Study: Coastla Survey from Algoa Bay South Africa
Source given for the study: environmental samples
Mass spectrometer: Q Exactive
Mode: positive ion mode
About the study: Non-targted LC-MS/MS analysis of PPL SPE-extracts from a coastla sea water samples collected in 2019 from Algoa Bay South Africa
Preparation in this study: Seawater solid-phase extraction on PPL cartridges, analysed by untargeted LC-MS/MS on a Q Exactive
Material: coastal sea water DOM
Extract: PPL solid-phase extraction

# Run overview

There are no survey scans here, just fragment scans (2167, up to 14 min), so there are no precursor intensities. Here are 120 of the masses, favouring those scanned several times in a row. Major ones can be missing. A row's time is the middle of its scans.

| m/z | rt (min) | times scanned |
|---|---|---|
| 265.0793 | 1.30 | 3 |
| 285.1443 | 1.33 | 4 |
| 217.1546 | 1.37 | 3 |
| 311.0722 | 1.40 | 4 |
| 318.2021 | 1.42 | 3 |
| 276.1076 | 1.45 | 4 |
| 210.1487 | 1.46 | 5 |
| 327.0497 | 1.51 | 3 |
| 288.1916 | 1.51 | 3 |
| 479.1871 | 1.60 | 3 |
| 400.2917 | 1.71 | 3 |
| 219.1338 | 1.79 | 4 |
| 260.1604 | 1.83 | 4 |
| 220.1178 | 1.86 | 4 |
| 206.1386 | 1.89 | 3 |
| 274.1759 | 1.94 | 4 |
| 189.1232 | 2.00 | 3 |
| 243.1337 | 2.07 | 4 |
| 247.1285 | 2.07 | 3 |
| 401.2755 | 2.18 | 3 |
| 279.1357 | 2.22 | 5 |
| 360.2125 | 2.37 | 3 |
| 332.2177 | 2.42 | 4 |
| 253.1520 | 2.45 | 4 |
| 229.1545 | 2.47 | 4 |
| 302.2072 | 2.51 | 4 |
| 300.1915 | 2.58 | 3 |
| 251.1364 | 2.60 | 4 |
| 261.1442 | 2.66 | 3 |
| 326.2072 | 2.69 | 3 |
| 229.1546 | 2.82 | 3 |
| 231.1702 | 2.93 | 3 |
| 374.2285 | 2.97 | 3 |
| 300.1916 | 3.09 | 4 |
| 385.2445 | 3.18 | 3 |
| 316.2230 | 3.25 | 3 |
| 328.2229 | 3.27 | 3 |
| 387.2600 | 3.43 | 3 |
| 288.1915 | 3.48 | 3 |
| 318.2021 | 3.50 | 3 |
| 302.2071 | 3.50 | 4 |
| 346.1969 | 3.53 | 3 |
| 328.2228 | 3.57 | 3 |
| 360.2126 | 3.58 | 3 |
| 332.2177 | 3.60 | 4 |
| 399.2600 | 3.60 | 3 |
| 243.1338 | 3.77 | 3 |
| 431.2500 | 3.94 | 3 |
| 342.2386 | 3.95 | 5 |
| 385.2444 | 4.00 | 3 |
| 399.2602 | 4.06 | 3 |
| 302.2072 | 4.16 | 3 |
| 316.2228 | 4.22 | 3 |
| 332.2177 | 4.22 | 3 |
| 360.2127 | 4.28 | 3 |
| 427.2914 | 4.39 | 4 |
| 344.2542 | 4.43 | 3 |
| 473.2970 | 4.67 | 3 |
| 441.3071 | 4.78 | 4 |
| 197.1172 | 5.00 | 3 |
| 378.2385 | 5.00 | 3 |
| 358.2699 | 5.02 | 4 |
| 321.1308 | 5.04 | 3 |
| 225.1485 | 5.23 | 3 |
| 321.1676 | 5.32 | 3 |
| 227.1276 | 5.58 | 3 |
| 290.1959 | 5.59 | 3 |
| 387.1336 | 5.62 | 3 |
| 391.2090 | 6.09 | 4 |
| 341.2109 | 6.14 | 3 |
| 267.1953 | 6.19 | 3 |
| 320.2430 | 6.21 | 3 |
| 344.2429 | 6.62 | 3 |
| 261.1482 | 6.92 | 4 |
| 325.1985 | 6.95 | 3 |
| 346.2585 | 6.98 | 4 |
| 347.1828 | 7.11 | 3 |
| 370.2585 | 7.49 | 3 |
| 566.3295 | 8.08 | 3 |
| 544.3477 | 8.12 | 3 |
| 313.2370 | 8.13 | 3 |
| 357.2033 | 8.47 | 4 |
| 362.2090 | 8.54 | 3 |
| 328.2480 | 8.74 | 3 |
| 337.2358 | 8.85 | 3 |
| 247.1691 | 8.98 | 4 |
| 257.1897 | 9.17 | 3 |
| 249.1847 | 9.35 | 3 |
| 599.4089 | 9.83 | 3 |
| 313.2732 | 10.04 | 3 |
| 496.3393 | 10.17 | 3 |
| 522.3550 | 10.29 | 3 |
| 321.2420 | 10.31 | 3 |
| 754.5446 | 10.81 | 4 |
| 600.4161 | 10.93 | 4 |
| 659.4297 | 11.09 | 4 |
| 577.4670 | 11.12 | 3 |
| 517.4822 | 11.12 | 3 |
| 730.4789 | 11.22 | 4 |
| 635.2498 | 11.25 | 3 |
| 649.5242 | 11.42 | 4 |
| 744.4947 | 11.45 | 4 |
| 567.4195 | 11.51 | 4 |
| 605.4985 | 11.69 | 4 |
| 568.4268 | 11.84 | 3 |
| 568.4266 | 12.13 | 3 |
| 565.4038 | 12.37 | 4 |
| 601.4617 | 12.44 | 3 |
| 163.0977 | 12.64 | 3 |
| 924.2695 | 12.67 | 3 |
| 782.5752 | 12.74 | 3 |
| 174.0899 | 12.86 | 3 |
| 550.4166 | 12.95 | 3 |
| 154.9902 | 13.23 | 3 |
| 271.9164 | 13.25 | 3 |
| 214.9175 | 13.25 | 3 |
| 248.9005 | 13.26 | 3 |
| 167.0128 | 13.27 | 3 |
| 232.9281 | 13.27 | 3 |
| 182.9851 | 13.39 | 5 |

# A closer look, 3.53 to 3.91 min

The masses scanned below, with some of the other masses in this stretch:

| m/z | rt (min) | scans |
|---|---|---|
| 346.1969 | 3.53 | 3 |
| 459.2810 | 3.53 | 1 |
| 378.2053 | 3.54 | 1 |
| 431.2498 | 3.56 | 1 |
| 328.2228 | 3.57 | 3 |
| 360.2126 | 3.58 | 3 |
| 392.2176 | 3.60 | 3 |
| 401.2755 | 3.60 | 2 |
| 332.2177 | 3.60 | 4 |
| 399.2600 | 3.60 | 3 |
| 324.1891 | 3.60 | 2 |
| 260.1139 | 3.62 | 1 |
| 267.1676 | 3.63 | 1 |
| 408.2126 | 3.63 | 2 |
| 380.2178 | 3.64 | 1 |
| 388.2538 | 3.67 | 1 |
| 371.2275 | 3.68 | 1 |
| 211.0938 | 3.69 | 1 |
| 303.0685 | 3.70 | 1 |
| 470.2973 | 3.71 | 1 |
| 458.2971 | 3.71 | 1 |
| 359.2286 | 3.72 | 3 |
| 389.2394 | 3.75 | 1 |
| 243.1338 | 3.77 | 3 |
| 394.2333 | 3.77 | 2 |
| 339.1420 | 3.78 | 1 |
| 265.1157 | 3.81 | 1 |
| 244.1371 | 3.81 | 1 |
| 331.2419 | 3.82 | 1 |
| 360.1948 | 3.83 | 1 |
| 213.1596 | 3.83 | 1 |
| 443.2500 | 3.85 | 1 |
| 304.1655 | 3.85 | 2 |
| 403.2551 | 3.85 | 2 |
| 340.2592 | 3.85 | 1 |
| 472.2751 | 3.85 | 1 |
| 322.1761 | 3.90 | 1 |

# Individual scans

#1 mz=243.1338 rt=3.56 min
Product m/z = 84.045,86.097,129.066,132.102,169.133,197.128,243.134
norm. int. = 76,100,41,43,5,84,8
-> Level 3: related to the [M+H]+ ion of Pyroglutamylvaline, CC(C)C(NC(=O)C1CCC(=O)N1)C(=O)O, with +CH2 (+14.0157 Da). (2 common, 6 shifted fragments) Ion C11H19N2O4+, neutral C11H18N2O4. Suggests one more CH2 (methylated form or homolog). The formula is firmer than the structure.
Peak assignments: 84.045 C4H6NO+ loss of C7H13NO3; 86.097 C5H12N+ loss of C6H7NO4; 129.066 C5H9N2O2+ loss of C6H10O2; 132.102 C6H14NO2+ loss of C5H5NO2; 169.133 C9H17N2O+ loss of C2H2O3; 197.128 C10H17N2O2+ loss of CH2O2; 243.134 C11H19N2O4+ (precursor)

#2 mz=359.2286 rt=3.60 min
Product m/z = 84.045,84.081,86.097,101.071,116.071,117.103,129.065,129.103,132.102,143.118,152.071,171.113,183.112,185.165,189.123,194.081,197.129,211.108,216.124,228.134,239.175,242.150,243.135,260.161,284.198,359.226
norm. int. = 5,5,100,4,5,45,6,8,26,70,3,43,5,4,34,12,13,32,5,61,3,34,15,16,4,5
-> Ion C16H31N4O5+, likely [M+H]+ of C16H30N4O5; structure open.
Peak assignments: 84.045 C4H6NO+; 84.081 C5H10N+; 86.097 C5H12N+; 101.071 C4H9N2O+; 116.071 C5H10NO2+; 117.103 C5H13N2O+; 129.065 C5H9N2O2+; 129.103 C6H13N2O+; 132.102 C6H14NO2+; 143.118 C7H15N2O+; 171.113 C8H15N2O2+ loss of C8H16N2O3; 183.112 C9H15N2O2+ loss of C7H16N2O3; 189.123 C8H17N2O3+ loss of C8H14N2O2; 194.081 C10H12NO3+; 197.129 C10H17N2O2+ loss of C6H14N2O3; 211.108 C10H15N2O3+ loss of C6H16N2O2; 216.124 C10H18NO4+ loss of C6H13N3O; 228.134 C10H18N3O3+ loss of C6H13NO2; 242.150 C11H20N3O3+ loss of C5H11NO2; 243.135 C11H19N2O4+ loss of C5H12N2O; 260.161 C11H22N3O4+ loss of C5H9NO; 359.226 C16H31N4O5+ (precursor)

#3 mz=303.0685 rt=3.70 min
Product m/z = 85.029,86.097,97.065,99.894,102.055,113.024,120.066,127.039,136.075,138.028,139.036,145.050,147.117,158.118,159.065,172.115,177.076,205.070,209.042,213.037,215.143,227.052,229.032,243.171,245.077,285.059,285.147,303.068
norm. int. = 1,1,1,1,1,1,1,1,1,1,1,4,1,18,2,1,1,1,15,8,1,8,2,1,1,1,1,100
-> Best ion formula, uncertain: C10H16NaO9+.
Peak assignments: 85.029 C4H5O2+; 113.024 C5H5O3+ loss of C5H11NaO6; 139.036 C5H8NaO3+ loss of C5H8O6; 145.050 C6H9O4+ loss of C4H7NaO5; 159.065 C7H11O4+ loss of C3H5NaO5; 205.070 C8H13O6+ loss of C2H3NaO3; 209.042 C8H10NaO5+ loss of C2H6O4; 213.037 C7H10NaO6+ loss of C3H6O3; 227.052 C8H12NaO6+ loss of C2H4O3; 229.032 C7H10NaO7+ loss of C3H6O2; 303.068 C10H16NaO9+ (precursor)

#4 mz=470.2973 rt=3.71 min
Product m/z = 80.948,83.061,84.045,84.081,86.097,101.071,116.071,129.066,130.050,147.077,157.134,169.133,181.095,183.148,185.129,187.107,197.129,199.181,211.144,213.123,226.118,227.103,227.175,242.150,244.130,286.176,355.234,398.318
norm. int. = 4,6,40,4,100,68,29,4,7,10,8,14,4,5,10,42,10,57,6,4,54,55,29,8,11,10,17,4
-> Ion C22H40N5O6+, likely [M+H]+ of C22H39N5O6; structure open.
Peak assignments: 83.061 C4H7N2+; 84.045 C4H6NO+; 84.081 C5H10N+; 86.097 C5H12N+; 101.071 C4H9N2O+; 116.071 C5H10NO2+; 129.066 C5H9N2O2+; 130.050 C5H8NO3+; 147.077 C5H11N2O3+; 157.134 C8H17N2O+; 169.133 C9H17N2O+; 185.129 C9H17N2O2+; 187.107 C8H15N2O3+; 197.129 C10H17N2O2+; 199.181 C11H23N2O+; 211.144 C11H19N2O2+; 226.118 C10H16N3O3+; 227.103 C10H15N2O4+; 227.175 C12H23N2O2+; 242.150 C11H20N3O3+; 244.130 C10H18N3O4+; 286.176 C13H24N3O4+ loss of C9H16N2O2; 355.234 C17H31N4O4+ loss of C5H9NO2

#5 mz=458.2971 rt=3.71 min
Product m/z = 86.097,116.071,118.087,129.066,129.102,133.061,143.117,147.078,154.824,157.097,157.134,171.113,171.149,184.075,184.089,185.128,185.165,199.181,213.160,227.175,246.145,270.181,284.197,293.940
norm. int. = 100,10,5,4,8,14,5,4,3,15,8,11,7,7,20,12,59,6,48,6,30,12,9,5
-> Ion C21H40N5O6+, likely [M+H]+ of C21H39N5O6; structure open.
Peak assignments: 86.097 C5H12N+; 116.071 C5H10NO2+; 118.087 C5H12NO2+; 129.102 C6H13N2O+; 133.061 C4H9N2O3+; 143.117 C7H15N2O+; 157.097 C7H13N2O2+; 157.134 C8H17N2O+; 171.113 C8H15N2O2+; 171.149 C9H19N2O+; 184.089 C13H12O+•; 185.128 C9H17N2O2+; 185.165 C10H21N2O+; 199.181 C11H23N2O+; 213.160 C11H21N2O2+; 227.175 C12H23N2O2+; 246.145 C10H20N3O4+; 270.181 C13H24N3O3+ loss of C8H16N2O3; 284.197 C14H26N3O3+ loss of C7H14N2O3

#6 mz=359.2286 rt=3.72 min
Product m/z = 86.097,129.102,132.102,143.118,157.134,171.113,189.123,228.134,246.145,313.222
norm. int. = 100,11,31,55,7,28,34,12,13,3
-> Ion C16H31N4O5+, likely [M+H]+ of C16H30N4O5; structure open. Likely class: Polypeptides.
Peak assignments: 86.097 C5H12N+; 129.102 C6H13N2O+; 132.102 C6H14NO2+; 143.118 C7H15N2O+; 157.134 C8H17N2O+; 171.113 C8H15N2O2+ loss of C8H16N2O3; 189.123 C8H17N2O3+ loss of C8H14N2O2; 228.134 C10H18N3O3+ loss of C6H13NO2; 246.145 C10H20N3O4+ loss of C6H11NO

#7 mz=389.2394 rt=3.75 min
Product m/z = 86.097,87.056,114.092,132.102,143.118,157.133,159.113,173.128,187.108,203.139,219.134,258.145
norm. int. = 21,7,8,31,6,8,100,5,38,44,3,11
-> Ion C17H33N4O6+, likely [M+H]+ of C17H32N4O6; structure open.
Peak assignments: 86.097 C5H12N+; 87.056 C3H7N2O+; 114.092 C6H12NO+; 132.102 C6H14NO2+; 143.118 C7H15N2O+; 157.133 C8H17N2O+; 159.113 C7H15N2O2+; 173.128 C8H17N2O2+; 187.108 C8H15N2O3+; 203.139 C9H19N2O3+ loss of C8H14N2O3; 258.145 C11H20N3O4+ loss of C6H13NO2

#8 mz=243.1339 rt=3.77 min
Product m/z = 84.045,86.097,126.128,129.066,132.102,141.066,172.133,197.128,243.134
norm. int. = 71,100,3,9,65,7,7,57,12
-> Ion C11H19N2O4+, likely [M+H]+ of C11H18N2O4; structure open. Likely class: Carboxylic acids and derivatives.
Peak assignments: 84.045 C4H6NO+ loss of C7H13NO3; 86.097 C5H12N+ loss of C6H7NO4; 129.066 C5H9N2O2+ loss of C6H10O2; 132.102 C6H14NO2+ loss of C5H5NO2; 141.066 C6H9N2O2+ loss of C5H10O2; 172.133 C9H18NO2+ loss of C2HNO2; 197.128 C10H17N2O2+ loss of CH2O2; 243.134 C11H19N2O4+ (precursor)
Candidates for C11H18N2O4 [M+H]+, with the chance of each: 3-(5-butan-2-yl-3,6-dioxopiperazin-2-yl)propanoic acid, CCC(C)C1NC(=O)C(CCC(=O)O)NC1=O, p=4%; PyroglutamylIsoleucine, CCC(C)C(NC(=O)C1CCC(=O)N1)C(=O)O, p=4%; Pyroglutamylleucine, CC(C)CC(NC(=O)C1CCC(=O)N1)C(=O)O, p=4%; other, p=88%

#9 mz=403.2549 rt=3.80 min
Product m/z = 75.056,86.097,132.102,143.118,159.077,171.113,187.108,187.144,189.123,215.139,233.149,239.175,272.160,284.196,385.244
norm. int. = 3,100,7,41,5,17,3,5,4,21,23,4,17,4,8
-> Ion C18H35N4O6+, likely [M+H]+ of C18H34N4O6; structure open.
Peak assignments: 86.097 C5H12N+; 132.102 C6H14NO2+; 143.118 C7H15N2O+; 159.077 C6H11N2O3+; 171.113 C8H15N2O2+; 187.144 C9H19N2O2+; 215.139 C10H19N2O3+ loss of C8H16N2O3; 233.149 C10H21N2O4+ loss of C8H14N2O2; 272.160 C12H22N3O4+ loss of C6H13NO2; 385.244 C18H33N4O5+ loss of H2O

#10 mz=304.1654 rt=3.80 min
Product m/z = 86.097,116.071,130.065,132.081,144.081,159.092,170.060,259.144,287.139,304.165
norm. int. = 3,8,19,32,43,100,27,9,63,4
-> [M+H]+ of C16H21N3O3; probably tryptophylvaline, CC(C)C(NC(=O)C(N)Cc1c[nH]c2ccccc12)C(=O)O or a near isomer. Likely class: Carboxylic acids and derivatives.
Peak assignments: 116.071 C5H10NO2+ loss of C11H12N2O; 130.065 C9H8N+ loss of C7H14N2O3; 132.081 C9H10N+ loss of C7H12N2O3; 144.081 C10H10N+ loss of C6H12N2O3; 159.092 C10H11N2+ loss of C6H11NO3; 170.060 C11H8NO+ loss of C5H14N2O2; 259.144 C15H19N2O2+ loss of CH3NO; 287.139 C16H19N2O3+ loss of NH3; 304.165 C16H22N3O3+ (precursor)

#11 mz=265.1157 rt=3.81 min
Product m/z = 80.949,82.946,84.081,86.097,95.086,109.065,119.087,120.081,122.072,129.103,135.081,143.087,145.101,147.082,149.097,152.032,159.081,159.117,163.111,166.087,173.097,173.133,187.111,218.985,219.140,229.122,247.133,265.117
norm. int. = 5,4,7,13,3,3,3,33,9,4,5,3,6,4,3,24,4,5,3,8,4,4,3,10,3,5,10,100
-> This mass peaks at the same time as that of scan 1, and together they fit one molecule, C11H18N2O4, as [M+H]+ there and [M+Na]+ here. The ion is then C11H18N2NaO4+.
Peak assignments: 84.081 C5H10N+ loss of C6H8NNaO4; 86.097 C5H12N+ loss of C6H6NNaO4; 95.086 C7H11+ loss of C4H7N2NaO4; 109.065 C7H9O+ loss of C4H9N2NaO3; 119.087 C9H11+ loss of C2H7N2NaO4; 120.081 C8H10N+ loss of C3H8NNaO4; 122.072 C8H10O+•; 129.103 C6H13N2O+ loss of C5H5NaO3; 135.081 C9H11O+ loss of C2H7N2NaO3; 143.087 C11H11+; 145.101 C11H13+; 149.097 C10H13O+ loss of CH5N2NaO3; 152.032 C5H7NNaO3+ loss of C6H11NO; 166.087 C9H12NO2+ loss of C2H6NNaO2; 265.117 C11H18N2NaO4+ (precursor)

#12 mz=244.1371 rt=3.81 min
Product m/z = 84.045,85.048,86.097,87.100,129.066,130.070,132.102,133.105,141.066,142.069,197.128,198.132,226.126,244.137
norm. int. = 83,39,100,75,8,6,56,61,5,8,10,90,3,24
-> The ion is C11H19N2O4+. What was isolated is the M+1 isotope of that ion.

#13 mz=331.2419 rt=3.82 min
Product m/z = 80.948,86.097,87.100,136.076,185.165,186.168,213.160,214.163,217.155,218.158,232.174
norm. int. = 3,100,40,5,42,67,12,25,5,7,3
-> Best ion formula, uncertain: C16H32N3O4+. What was isolated is the M+1 isotope of that ion.

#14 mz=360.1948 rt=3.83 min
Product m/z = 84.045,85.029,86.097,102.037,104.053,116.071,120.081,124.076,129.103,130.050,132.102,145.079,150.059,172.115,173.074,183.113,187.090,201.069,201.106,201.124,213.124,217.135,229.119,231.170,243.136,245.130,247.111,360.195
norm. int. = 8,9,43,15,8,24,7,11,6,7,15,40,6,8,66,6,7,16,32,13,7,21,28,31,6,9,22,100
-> Ion C16H30N3O4S+, likely [M+H]+ of C16H29N3O4S; structure open.
Peak assignments: 84.045 C4H6NO+; 85.029 C4H5O2+; 86.097 C5H12N+; 102.037 C4H8NS+; 104.053 C4H10NS+; 116.071 C5H10NO2+; 120.081 C8H10N+; 124.076 C7H10NO+; 129.103 C6H13N2O+; 130.050 C5H8NO3+; 132.102 C6H14NO2+; 145.079 C6H13N2S+; 150.059 C5H12NO2S+; 172.115 C9H18NS+ loss of C7H12N2O4; 173.074 C7H13N2OS+ loss of C9H17NO3; 183.113 C9H15N2O2+ loss of C7H15NO2S; 187.090 C8H15N2OS+ loss of C8H15NO3; 201.069 C8H13N2O2S+ loss of C8H17NO2; 201.106 C9H17N2OS+ loss of C7H13NO3; 201.124 C9H17N2O3+ loss of C7H13NOS; 213.124 C10H17N2O3+ loss of C6H13NOS; 229.119 C10H17N2O4+ loss of C6H13NS; 231.170 C11H23N2O3+ loss of C5H7NOS; 245.130 C14H17N2O2+; 247.111 C10H19N2O3S+ loss of C6H11NO; 360.195 C16H30N3O4S+ (precursor)
Candidates for C16H29N3O4S [M+H]+, with the chance of each: Ile-Met-Pro, CCC(C)C(N)C(=O)NC(CCSC)C(=O)N1CCCC1C(=O)O, p=14%; Leu-Met-Pro, CSCCC(NC(=O)C(N)CC(C)C)C(=O)N1CCCC1C(=O)O, p=13%; Met-Leu-Pro, CSCCC(N)C(=O)NC(CC(C)C)C(=O)N1CCCC1C(=O)O, p=10%; Met-Ile-Pro, CCC(C)C(NC(=O)C(N)CCSC)C(=O)N1CCCC1C(=O)O, p=6%; other, p=57%

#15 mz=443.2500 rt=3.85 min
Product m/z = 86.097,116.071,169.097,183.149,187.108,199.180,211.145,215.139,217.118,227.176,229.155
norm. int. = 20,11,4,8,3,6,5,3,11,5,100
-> Best ion formula, uncertain: C20H35N4O7+.
Peak assignments: 86.097 C5H12N+; 116.071 C5H10NO2+; 183.149 C10H19N2O+; 199.180 C11H23N2O+; 211.145 C11H19N2O2+; 217.118 C9H17N2O4+; 227.176 C12H23N2O2+; 229.155 C11H21N2O3+

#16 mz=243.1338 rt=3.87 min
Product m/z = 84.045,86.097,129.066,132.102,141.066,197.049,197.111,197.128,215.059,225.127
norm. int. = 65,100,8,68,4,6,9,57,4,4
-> Ion C11H19N2O4+, likely [M+H]+ of C11H18N2O4; structure open.
Peak assignments: 84.045 C4H6NO+ loss of C7H13NO3; 86.097 C5H12N+ loss of C6H7NO4; 129.066 C5H9N2O2+ loss of C6H10O2; 132.102 C6H14NO2+ loss of C5H5NO2; 197.128 C10H17N2O2+ loss of CH2O2
Candidates for C11H18N2O4 [M+H]+, with the chance of each: 3-(5-butan-2-yl-3,6-dioxopiperazin-2-yl)propanoic acid, CCC(C)C1NC(=O)C(CCC(=O)O)NC1=O, p=4%; PyroglutamylIsoleucine, CCC(C)C(NC(=O)C1CCC(=O)N1)C(=O)O, p=4%; Pyroglutamylleucine, CC(C)CC(NC(=O)C1CCC(=O)N1)C(=O)O, p=4%; other, p=88%

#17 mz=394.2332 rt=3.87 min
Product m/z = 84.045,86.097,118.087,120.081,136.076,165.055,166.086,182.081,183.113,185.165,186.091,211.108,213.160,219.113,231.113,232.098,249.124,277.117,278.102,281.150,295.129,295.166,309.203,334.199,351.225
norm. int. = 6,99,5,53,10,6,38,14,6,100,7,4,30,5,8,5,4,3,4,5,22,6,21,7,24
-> [M+H]+ of C20H31N3O5; a weak lead is Leu-Val-Tyr, CC(C)CC(N)C(=O)NC(C(=O)NC(Cc1ccc(O)cc1)C(=O)O)C(C)C or something close to it. Likely class: Polypeptides.
Peak assignments: 84.045 C4H6NO+; 86.097 C5H12N+; 118.087 C5H12NO2+; 120.081 C8H10N+; 136.076 C8H10NO+; 165.055 C9H9O3+; 166.086 C9H12NO2+; 182.081 C9H12NO3+; 183.113 C9H15N2O2+; 185.165 C10H21N2O+; 186.091 C12H12NO+; 213.160 C11H21N2O2+ loss of C9H11NO3; 219.113 C12H15N2O2+ loss of C8H17NO3; 231.113 C13H15N2O2+ loss of C7H17NO3; 232.098 C13H14NO3+ loss of C7H18N2O2; 249.124 C13H17N2O3+ loss of C7H15NO2; 278.102 C14H16NO5+ loss of C6H16N2; 281.150 C14H21N2O4+ loss of C6H11NO; 295.129 C14H19N2O5+ loss of C6H13N; 295.166 C15H23N2O4+ loss of C5H9NO

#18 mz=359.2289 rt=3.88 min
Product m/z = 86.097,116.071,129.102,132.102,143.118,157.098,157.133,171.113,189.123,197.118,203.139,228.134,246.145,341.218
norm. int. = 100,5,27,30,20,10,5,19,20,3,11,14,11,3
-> Ion C16H31N4O5+, likely [M+H]+ of C16H30N4O5; structure open.
Peak assignments: 86.097 C5H12N+; 116.071 C5H10NO2+; 129.102 C6H13N2O+; 132.102 C6H14NO2+; 143.118 C7H15N2O+; 157.098 C7H13N2O2+; 157.133 C8H17N2O+; 171.113 C8H15N2O2+ loss of C8H16N2O3; 189.123 C8H17N2O3+ loss of C8H14N2O2; 203.139 C9H19N2O3+ loss of C7H12N2O2; 228.134 C10H18N3O3+ loss of C6H13NO2; 246.145 C10H20N3O4+ loss of C6H11NO

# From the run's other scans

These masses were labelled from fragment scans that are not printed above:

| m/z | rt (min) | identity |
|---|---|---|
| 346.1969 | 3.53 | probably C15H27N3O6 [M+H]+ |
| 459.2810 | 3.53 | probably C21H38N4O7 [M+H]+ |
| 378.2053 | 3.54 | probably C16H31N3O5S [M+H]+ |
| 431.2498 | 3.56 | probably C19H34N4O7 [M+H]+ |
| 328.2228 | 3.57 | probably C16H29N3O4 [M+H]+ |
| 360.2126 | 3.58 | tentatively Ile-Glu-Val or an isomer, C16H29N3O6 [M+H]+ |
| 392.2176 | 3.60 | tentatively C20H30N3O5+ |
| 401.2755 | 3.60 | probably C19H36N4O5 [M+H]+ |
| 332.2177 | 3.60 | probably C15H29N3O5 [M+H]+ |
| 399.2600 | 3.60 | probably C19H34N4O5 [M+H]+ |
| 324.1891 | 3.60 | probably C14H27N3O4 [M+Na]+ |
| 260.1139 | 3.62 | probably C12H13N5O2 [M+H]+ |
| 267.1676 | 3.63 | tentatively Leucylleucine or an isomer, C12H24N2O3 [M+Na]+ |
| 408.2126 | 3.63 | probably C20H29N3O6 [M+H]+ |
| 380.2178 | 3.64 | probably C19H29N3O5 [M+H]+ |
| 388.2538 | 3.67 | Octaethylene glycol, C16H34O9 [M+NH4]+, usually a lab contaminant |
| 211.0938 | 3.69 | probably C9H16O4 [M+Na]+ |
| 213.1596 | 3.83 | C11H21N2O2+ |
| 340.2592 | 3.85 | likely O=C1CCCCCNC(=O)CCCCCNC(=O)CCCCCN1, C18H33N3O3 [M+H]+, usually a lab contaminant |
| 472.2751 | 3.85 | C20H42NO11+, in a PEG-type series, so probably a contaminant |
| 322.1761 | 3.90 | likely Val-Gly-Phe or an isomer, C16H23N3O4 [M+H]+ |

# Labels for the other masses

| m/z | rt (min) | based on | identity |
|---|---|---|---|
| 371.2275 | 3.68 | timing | probably [M+H]+ of the molecule that gives 388.2538 (Octaethylene glycol), usually a lab contaminant |
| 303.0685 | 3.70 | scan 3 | tentatively C10H16NaO9+ |
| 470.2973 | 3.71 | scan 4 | probably C22H39N5O6 [M+H]+ |
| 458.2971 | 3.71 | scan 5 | probably C21H39N5O6 [M+H]+ |
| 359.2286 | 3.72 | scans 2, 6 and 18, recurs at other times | probably C16H30N4O5 [M+H]+ (perhaps background, or a peak's tail) |
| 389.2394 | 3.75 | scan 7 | probably C17H32N4O6 [M+H]+ |
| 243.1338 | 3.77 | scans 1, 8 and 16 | probably C11H18N2O4 [M+H]+ |
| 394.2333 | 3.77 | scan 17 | tentatively Leu-Val-Tyr or an isomer, C20H31N3O5 [M+H]+ |
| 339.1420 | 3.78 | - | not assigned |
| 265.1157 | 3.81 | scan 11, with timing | probably [M+Na]+ of the molecule that gives 243.1338 (C11H18N2O4) |
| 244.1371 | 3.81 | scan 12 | perhaps an isotope peak of C11H19N2O4+ |
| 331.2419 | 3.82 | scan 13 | perhaps an isotope peak of C16H32N3O4+ |
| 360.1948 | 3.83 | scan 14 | probably C16H29N3O4S [M+H]+ |
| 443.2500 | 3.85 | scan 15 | tentatively C20H35N4O7+ |
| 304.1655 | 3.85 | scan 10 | likely tryptophylvaline or an isomer, C16H21N3O3 [M+H]+ |
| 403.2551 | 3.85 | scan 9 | probably C18H34N4O6 [M+H]+ |

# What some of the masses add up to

- At 3.67 min, 2 masses probably come from one molecule, Octaethylene glycol (C16H34O9), usually a lab contaminant: 388.2538 [M+NH4]+ and 371.2275 [M+H]+.
- At 3.77 min, 2 masses probably come from one molecule, C11H18N2O4: 243.1338 [M+H]+ and 265.1157 [M+Na]+.